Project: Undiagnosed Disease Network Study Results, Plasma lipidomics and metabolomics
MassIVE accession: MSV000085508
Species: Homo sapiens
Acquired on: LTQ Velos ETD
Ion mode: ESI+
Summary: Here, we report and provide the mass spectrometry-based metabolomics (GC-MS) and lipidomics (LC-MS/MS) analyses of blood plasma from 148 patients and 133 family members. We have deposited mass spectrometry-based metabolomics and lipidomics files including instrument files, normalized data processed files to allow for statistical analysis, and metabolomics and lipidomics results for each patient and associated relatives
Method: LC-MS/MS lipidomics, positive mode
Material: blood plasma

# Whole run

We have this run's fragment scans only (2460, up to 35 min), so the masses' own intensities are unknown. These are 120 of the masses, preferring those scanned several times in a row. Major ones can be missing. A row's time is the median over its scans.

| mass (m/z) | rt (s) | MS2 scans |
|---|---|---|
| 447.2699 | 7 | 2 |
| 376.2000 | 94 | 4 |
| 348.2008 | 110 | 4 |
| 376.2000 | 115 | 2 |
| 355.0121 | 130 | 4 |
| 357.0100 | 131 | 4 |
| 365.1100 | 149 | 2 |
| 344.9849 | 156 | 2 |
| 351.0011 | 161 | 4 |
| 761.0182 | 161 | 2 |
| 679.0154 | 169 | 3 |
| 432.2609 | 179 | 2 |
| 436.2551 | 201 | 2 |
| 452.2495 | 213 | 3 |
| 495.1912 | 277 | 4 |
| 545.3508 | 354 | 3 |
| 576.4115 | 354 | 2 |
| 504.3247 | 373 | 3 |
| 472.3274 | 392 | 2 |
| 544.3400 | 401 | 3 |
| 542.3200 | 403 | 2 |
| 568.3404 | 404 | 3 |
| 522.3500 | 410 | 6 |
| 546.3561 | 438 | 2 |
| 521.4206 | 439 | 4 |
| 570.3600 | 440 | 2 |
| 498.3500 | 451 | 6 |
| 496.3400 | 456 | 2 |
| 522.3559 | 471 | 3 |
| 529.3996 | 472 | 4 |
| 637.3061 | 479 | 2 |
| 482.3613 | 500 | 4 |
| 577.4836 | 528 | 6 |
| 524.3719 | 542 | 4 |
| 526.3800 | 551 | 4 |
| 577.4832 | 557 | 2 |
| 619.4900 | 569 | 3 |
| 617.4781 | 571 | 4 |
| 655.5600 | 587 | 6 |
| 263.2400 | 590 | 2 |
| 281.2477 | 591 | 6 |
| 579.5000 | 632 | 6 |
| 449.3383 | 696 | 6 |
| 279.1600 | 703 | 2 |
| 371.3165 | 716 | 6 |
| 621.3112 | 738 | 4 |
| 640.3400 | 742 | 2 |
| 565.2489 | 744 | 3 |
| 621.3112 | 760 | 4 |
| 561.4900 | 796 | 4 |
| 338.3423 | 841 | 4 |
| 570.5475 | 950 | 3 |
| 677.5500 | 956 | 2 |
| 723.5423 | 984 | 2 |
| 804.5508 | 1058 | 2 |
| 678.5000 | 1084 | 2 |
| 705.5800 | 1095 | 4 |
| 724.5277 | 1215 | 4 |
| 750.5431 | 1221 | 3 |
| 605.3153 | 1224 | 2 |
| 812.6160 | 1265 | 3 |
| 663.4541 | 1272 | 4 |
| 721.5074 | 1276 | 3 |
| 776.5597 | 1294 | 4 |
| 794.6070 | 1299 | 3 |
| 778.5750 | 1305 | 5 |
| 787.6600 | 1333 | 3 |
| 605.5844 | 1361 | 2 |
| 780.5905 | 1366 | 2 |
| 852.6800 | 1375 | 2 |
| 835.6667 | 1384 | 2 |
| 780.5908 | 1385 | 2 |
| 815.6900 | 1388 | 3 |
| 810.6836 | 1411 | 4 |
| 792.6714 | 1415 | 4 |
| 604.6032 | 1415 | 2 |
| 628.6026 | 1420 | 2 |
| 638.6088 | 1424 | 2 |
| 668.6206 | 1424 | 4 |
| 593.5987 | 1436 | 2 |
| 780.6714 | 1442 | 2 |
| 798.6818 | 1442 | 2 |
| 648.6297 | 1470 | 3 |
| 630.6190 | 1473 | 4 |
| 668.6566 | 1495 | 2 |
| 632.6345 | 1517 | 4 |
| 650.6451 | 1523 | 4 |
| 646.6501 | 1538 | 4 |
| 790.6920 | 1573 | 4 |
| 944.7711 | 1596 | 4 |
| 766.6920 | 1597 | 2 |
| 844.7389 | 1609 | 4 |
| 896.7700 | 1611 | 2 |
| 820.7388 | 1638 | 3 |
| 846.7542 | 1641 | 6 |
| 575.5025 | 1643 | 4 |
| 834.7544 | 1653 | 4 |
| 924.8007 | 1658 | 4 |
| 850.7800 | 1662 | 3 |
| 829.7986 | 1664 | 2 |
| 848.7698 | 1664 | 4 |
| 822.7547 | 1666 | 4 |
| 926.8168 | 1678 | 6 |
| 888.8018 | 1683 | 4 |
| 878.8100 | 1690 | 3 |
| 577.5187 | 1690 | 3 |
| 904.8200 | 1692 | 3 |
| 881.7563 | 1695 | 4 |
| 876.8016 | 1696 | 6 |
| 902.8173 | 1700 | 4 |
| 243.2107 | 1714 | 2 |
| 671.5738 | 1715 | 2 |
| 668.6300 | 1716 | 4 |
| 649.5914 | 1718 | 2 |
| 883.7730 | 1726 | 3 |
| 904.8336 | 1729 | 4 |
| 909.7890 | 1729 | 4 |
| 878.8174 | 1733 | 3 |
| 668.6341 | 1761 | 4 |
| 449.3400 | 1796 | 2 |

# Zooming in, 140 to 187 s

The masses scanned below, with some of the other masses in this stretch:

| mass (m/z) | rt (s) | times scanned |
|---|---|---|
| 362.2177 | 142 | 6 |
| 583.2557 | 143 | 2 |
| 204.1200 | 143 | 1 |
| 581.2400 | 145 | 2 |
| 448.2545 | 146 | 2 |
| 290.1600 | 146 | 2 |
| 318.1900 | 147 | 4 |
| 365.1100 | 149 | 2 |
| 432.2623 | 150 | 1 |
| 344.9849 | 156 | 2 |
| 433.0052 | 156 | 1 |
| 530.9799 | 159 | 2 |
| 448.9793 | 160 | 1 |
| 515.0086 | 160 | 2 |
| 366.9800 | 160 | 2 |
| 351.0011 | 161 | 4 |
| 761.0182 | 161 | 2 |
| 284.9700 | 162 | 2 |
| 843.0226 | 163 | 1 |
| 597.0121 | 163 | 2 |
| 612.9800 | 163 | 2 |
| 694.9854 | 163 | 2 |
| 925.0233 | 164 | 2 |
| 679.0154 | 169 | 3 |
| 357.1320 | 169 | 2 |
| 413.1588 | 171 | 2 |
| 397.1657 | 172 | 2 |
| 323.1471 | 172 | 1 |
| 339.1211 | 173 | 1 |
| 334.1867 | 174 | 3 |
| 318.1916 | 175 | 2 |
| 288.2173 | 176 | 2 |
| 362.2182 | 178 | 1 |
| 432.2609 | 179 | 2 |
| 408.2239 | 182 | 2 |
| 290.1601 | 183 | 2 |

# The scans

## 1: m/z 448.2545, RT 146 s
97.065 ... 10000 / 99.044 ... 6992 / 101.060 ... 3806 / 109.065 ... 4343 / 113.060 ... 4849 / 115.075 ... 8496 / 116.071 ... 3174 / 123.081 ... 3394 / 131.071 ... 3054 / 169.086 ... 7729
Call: Best ion formula, uncertain: C21H38NO9+.
Peak formulas, by exact mass: 169.086 C9H13O3+ | 131.071 C6H11O3+ | 123.081 C8H11O+ | 115.075 C6H11O2+ | 113.060 C6H9O2+ | 109.065 C7H9O+ | 101.060 C5H9O2+ | 99.044 C5H7O2+ | 97.065 C6H9O+

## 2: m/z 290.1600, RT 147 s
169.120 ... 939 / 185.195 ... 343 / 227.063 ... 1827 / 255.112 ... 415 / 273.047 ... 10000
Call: Ion formula C13H24NO6+; adduct and structure open. A better scan would help confirm this. Some main peaks are unassigned, so the spectrum may be mixed.

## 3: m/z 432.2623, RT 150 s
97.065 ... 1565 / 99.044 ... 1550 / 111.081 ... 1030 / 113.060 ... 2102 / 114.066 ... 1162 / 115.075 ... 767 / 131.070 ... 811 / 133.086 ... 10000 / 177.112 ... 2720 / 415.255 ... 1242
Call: By mass alone: 133.086 C6H13O3+. Often a marker: 133.086 (polyethylene glycol unit); isomers are possible.

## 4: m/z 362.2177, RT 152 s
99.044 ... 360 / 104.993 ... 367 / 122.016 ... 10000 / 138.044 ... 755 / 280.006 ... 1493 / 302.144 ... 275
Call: Ion formula C17H32NO7+; adduct and structure open. A better scan would help confirm this.
Structure candidates for C17H28O7 [M+NH4]+, most likely first: [6-oxo-6-(2-prop-2-enoyloxyethoxy)hexyl] 6-hydroxyhexanoate, C=CC(=O)OCCOC(=O)CCCCCOC(=O)CCCCCO: 10% | C=CC(=O)OCCCOC(C1COC(C)(C)O1)C1COC(C)(C)O1: 4% | other: 86%

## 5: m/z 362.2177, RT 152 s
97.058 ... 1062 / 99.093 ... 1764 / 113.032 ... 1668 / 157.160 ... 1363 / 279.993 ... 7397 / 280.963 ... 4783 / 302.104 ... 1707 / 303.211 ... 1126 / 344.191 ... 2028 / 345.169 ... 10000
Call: Ion formula C17H32NO7+; adduct and structure open. A better scan would help confirm this.

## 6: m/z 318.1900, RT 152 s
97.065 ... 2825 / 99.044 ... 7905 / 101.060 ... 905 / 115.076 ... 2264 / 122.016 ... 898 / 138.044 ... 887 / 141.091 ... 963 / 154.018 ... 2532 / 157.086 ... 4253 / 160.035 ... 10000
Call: Likely formula C15H24O6 ([M+NH4]+, ion C15H28NO6+). A better scan would help confirm this.
Peak formulas, by exact mass: 157.086 C8H13O3+ loss of C7H15NO3 | 141.091 C8H13O2+ loss of C7H15NO4 | 115.076 C6H11O2+ | 101.060 C5H9O2+ | 99.044 C5H7O2+ | 97.065 C6H9O+

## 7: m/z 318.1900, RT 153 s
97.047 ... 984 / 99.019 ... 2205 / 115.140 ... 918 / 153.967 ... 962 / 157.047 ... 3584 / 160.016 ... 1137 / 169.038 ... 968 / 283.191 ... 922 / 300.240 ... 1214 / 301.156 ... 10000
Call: Best ion formula, uncertain: C15H28NO6+. A better scan would help confirm this. Some main peaks are unassigned, so the spectrum may be mixed.

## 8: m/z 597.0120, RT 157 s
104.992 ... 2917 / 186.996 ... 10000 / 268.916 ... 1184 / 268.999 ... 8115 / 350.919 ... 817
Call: Probably not a sample metabolite as such: salt cluster ion, C14H21O14Na8+.

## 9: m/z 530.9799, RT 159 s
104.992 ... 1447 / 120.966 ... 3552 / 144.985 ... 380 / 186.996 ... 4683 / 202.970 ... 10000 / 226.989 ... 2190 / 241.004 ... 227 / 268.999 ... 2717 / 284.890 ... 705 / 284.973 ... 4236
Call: Likely inorganic or metal-containing ion.

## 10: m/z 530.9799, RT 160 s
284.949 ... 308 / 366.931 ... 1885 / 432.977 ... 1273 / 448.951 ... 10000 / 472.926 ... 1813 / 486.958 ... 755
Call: Likely inorganic or metal-containing ion.

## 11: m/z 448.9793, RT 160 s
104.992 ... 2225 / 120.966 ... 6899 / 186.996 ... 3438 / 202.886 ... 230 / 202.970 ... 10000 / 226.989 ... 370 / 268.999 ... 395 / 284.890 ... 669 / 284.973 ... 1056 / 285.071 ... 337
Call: Likely inorganic or metal-containing ion.

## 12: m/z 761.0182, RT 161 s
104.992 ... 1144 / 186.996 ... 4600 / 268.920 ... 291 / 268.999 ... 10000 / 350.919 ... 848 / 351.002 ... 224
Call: Probably not a sample metabolite as such: salt cluster ion, C18H27O18Na10+.

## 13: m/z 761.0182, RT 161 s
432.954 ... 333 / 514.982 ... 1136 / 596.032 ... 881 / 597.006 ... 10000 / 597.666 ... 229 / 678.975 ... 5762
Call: Probably not a sample metabolite as such: salt cluster ion, C18H27O18Na10+. A better scan would help confirm this.

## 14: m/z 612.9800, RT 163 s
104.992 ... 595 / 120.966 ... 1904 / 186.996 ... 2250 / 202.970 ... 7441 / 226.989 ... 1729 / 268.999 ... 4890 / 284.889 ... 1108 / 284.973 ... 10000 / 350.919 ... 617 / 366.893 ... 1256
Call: Likely inorganic or metal-containing ion.

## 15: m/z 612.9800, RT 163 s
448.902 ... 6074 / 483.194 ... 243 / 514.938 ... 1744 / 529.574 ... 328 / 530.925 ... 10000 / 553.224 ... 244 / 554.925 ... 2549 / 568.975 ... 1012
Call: Likely inorganic or metal-containing ion.

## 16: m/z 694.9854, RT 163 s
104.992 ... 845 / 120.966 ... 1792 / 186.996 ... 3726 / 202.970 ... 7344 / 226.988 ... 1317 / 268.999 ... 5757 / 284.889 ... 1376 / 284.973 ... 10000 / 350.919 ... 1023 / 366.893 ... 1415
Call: Likely inorganic or metal-containing ion.

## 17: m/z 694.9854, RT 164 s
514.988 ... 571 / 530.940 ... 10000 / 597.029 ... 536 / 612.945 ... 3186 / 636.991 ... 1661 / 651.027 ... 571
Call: Likely inorganic or metal-containing ion. A better scan would help confirm this.

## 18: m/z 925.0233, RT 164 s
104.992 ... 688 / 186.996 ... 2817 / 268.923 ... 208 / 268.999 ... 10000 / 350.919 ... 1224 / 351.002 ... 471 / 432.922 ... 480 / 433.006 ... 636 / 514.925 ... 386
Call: Probably not a sample metabolite as such: salt cluster ion, C22H33O22Na12+.

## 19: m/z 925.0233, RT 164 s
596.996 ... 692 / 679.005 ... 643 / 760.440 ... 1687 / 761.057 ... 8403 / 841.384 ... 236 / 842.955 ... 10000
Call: Probably not a sample metabolite as such: salt cluster ion, C22H33O22Na12+. A better scan would help confirm this.

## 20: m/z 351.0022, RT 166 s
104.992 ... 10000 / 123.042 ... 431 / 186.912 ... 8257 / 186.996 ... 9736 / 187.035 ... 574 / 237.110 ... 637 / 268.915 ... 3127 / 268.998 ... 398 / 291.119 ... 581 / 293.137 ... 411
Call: Probably not a sample metabolite as such: salt cluster ion, C8H12O8Na5+. A better scan would help confirm this.

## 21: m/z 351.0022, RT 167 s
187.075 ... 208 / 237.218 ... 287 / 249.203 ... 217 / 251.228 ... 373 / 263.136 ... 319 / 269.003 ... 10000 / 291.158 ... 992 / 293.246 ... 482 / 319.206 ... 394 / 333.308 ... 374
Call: Probably not a sample metabolite as such: salt cluster ion, C8H12O8Na5+. A better scan would help confirm this.

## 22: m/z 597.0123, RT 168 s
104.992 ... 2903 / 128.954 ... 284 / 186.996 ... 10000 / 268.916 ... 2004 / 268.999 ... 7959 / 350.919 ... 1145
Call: Probably not a sample metabolite as such: salt cluster ion, C14H21O14Na8+.

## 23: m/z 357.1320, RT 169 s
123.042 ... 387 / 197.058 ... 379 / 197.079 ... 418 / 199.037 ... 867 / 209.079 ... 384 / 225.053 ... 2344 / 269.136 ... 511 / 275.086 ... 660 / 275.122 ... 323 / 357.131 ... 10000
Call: Ion formula C12H25N2O8S+; adduct and structure open. A better scan would help confirm this.

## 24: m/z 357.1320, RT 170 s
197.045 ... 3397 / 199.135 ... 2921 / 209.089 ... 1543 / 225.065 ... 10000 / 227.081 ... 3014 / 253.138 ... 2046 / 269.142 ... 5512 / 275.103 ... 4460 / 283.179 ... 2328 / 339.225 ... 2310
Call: Ion formula C12H25N2O8S+; adduct and structure open. A better scan would help confirm this.

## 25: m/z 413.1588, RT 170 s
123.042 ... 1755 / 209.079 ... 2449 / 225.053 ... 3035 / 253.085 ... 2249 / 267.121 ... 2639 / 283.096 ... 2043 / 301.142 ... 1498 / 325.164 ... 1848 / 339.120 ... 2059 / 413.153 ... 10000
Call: Candidate ion formulas, none certain: C21H26NaO7+ 0.11.

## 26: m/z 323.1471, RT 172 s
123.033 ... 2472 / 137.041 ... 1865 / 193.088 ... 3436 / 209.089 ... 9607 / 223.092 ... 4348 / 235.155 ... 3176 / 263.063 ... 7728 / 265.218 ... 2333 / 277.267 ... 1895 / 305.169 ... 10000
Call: Best ion formula, uncertain: C15H24NaO6+. A better scan would help confirm this.

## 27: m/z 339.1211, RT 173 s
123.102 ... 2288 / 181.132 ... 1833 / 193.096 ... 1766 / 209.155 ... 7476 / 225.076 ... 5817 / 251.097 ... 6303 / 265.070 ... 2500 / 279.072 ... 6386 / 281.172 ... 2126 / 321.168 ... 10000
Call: Best ion formula, uncertain: C15H24KO6+. Another ion of the same compound would help confirm this.

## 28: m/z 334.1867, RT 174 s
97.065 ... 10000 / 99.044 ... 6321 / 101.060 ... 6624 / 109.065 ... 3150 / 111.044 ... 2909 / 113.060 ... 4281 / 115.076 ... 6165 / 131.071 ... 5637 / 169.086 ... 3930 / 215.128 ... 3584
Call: Likely formula C15H24O7 ([M+NH4]+, ion C15H28NO7+). A better scan would help confirm this.
Peak formulas, by exact mass: 215.128 C11H19O4+ loss of C4H9NO3 | 169.086 C9H13O3+ loss of C6H15NO4 | 131.071 C6H11O3+ | 115.076 C6H11O2+ | 113.060 C6H9O2+ | 111.044 C6H7O2+ | 109.065 C7H9O+ | 101.060 C5H9O2+ | 99.044 C5H7O2+ | 97.065 C6H9O+

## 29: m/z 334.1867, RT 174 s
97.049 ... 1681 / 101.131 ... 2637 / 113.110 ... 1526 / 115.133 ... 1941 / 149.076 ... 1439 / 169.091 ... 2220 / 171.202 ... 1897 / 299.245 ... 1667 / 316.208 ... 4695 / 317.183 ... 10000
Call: Best ion formula, uncertain: C15H28NO7+. A better scan would help confirm this.

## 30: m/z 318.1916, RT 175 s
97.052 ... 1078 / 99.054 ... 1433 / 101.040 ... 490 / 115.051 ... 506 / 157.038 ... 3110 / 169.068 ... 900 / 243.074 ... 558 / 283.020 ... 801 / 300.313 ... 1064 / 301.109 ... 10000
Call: Ion formula C15H28NO6+; adduct and structure open. A better scan would help confirm this. Some main peaks are unassigned, so the spectrum may be mixed.

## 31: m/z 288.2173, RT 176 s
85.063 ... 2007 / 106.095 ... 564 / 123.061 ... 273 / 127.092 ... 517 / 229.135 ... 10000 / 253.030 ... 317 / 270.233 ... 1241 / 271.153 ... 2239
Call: Best ion formula, uncertain: C15H30NO4+. A better scan would help confirm this.

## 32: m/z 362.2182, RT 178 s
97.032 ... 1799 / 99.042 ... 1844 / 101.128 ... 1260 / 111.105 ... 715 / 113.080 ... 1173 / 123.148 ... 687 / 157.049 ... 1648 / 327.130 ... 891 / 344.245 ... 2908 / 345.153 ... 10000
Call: Ion formula C17H32NO7+; adduct and structure open. A better scan would help confirm this. Some main peaks are unassigned, so the spectrum may be mixed.

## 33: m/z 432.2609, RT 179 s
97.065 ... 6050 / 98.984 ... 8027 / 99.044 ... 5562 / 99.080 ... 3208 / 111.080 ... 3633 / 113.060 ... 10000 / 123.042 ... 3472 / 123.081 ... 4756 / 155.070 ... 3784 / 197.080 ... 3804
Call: By mass alone: 123.081 C8H11O+, 97.065 C6H9O+.

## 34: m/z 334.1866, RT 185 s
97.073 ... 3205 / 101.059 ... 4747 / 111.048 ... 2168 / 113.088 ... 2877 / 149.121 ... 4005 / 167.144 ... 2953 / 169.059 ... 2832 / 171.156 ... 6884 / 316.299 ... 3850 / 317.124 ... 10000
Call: Ion formula C15H28NO7+; adduct and structure open. A better scan would help confirm this.

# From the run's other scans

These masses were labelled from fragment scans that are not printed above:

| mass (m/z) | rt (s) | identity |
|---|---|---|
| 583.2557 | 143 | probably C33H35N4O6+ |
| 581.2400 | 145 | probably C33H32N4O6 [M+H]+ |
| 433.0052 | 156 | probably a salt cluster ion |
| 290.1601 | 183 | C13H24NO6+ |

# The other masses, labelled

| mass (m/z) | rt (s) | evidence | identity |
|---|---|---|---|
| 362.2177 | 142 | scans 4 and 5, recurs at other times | probably C17H32NO7+ (perhaps background, or a peak's tail) |
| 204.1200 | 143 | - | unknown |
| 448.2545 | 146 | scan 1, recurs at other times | tentatively C21H38NO9+ (perhaps background, or a peak's tail) |
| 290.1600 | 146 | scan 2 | probably C13H24NO6+ (the spectrum may be mixed) |
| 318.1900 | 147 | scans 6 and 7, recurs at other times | probably C15H24O6 [M+NH4]+ (perhaps background, or a peak's tail) |
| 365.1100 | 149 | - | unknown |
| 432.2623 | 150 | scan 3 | unknown |
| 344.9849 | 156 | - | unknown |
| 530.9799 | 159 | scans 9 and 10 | probably an inorganic or metal-containing ion |
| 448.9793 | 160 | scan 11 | probably an inorganic or metal-containing ion |
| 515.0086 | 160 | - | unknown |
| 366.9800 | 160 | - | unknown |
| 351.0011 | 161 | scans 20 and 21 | probably a salt cluster ion |
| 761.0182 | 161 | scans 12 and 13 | probably a salt cluster ion |
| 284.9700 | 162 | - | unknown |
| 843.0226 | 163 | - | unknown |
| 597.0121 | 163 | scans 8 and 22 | probably a salt cluster ion |
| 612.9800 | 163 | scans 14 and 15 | probably an inorganic or metal-containing ion |
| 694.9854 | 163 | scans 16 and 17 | probably an inorganic or metal-containing ion |
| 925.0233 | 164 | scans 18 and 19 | probably a salt cluster ion |
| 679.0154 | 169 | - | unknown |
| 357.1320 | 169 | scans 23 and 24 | probably C12H25N2O8S+ |
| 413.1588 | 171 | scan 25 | unknown |
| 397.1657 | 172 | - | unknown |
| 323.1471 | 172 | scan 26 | tentatively C15H24NaO6+ |
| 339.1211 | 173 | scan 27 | tentatively C15H24KO6+ |
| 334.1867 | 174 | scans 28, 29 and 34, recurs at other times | probably C15H24O7 [M+NH4]+ (perhaps background, or a peak's tail) |
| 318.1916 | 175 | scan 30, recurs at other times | probably C15H28NO6+ (the spectrum may be mixed) (perhaps background, or a peak's tail) |
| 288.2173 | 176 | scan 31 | tentatively C15H30NO4+ |
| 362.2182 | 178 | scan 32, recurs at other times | probably C17H32NO7+ (the spectrum may be mixed) (perhaps background, or a peak's tail) |
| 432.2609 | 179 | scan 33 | unknown |
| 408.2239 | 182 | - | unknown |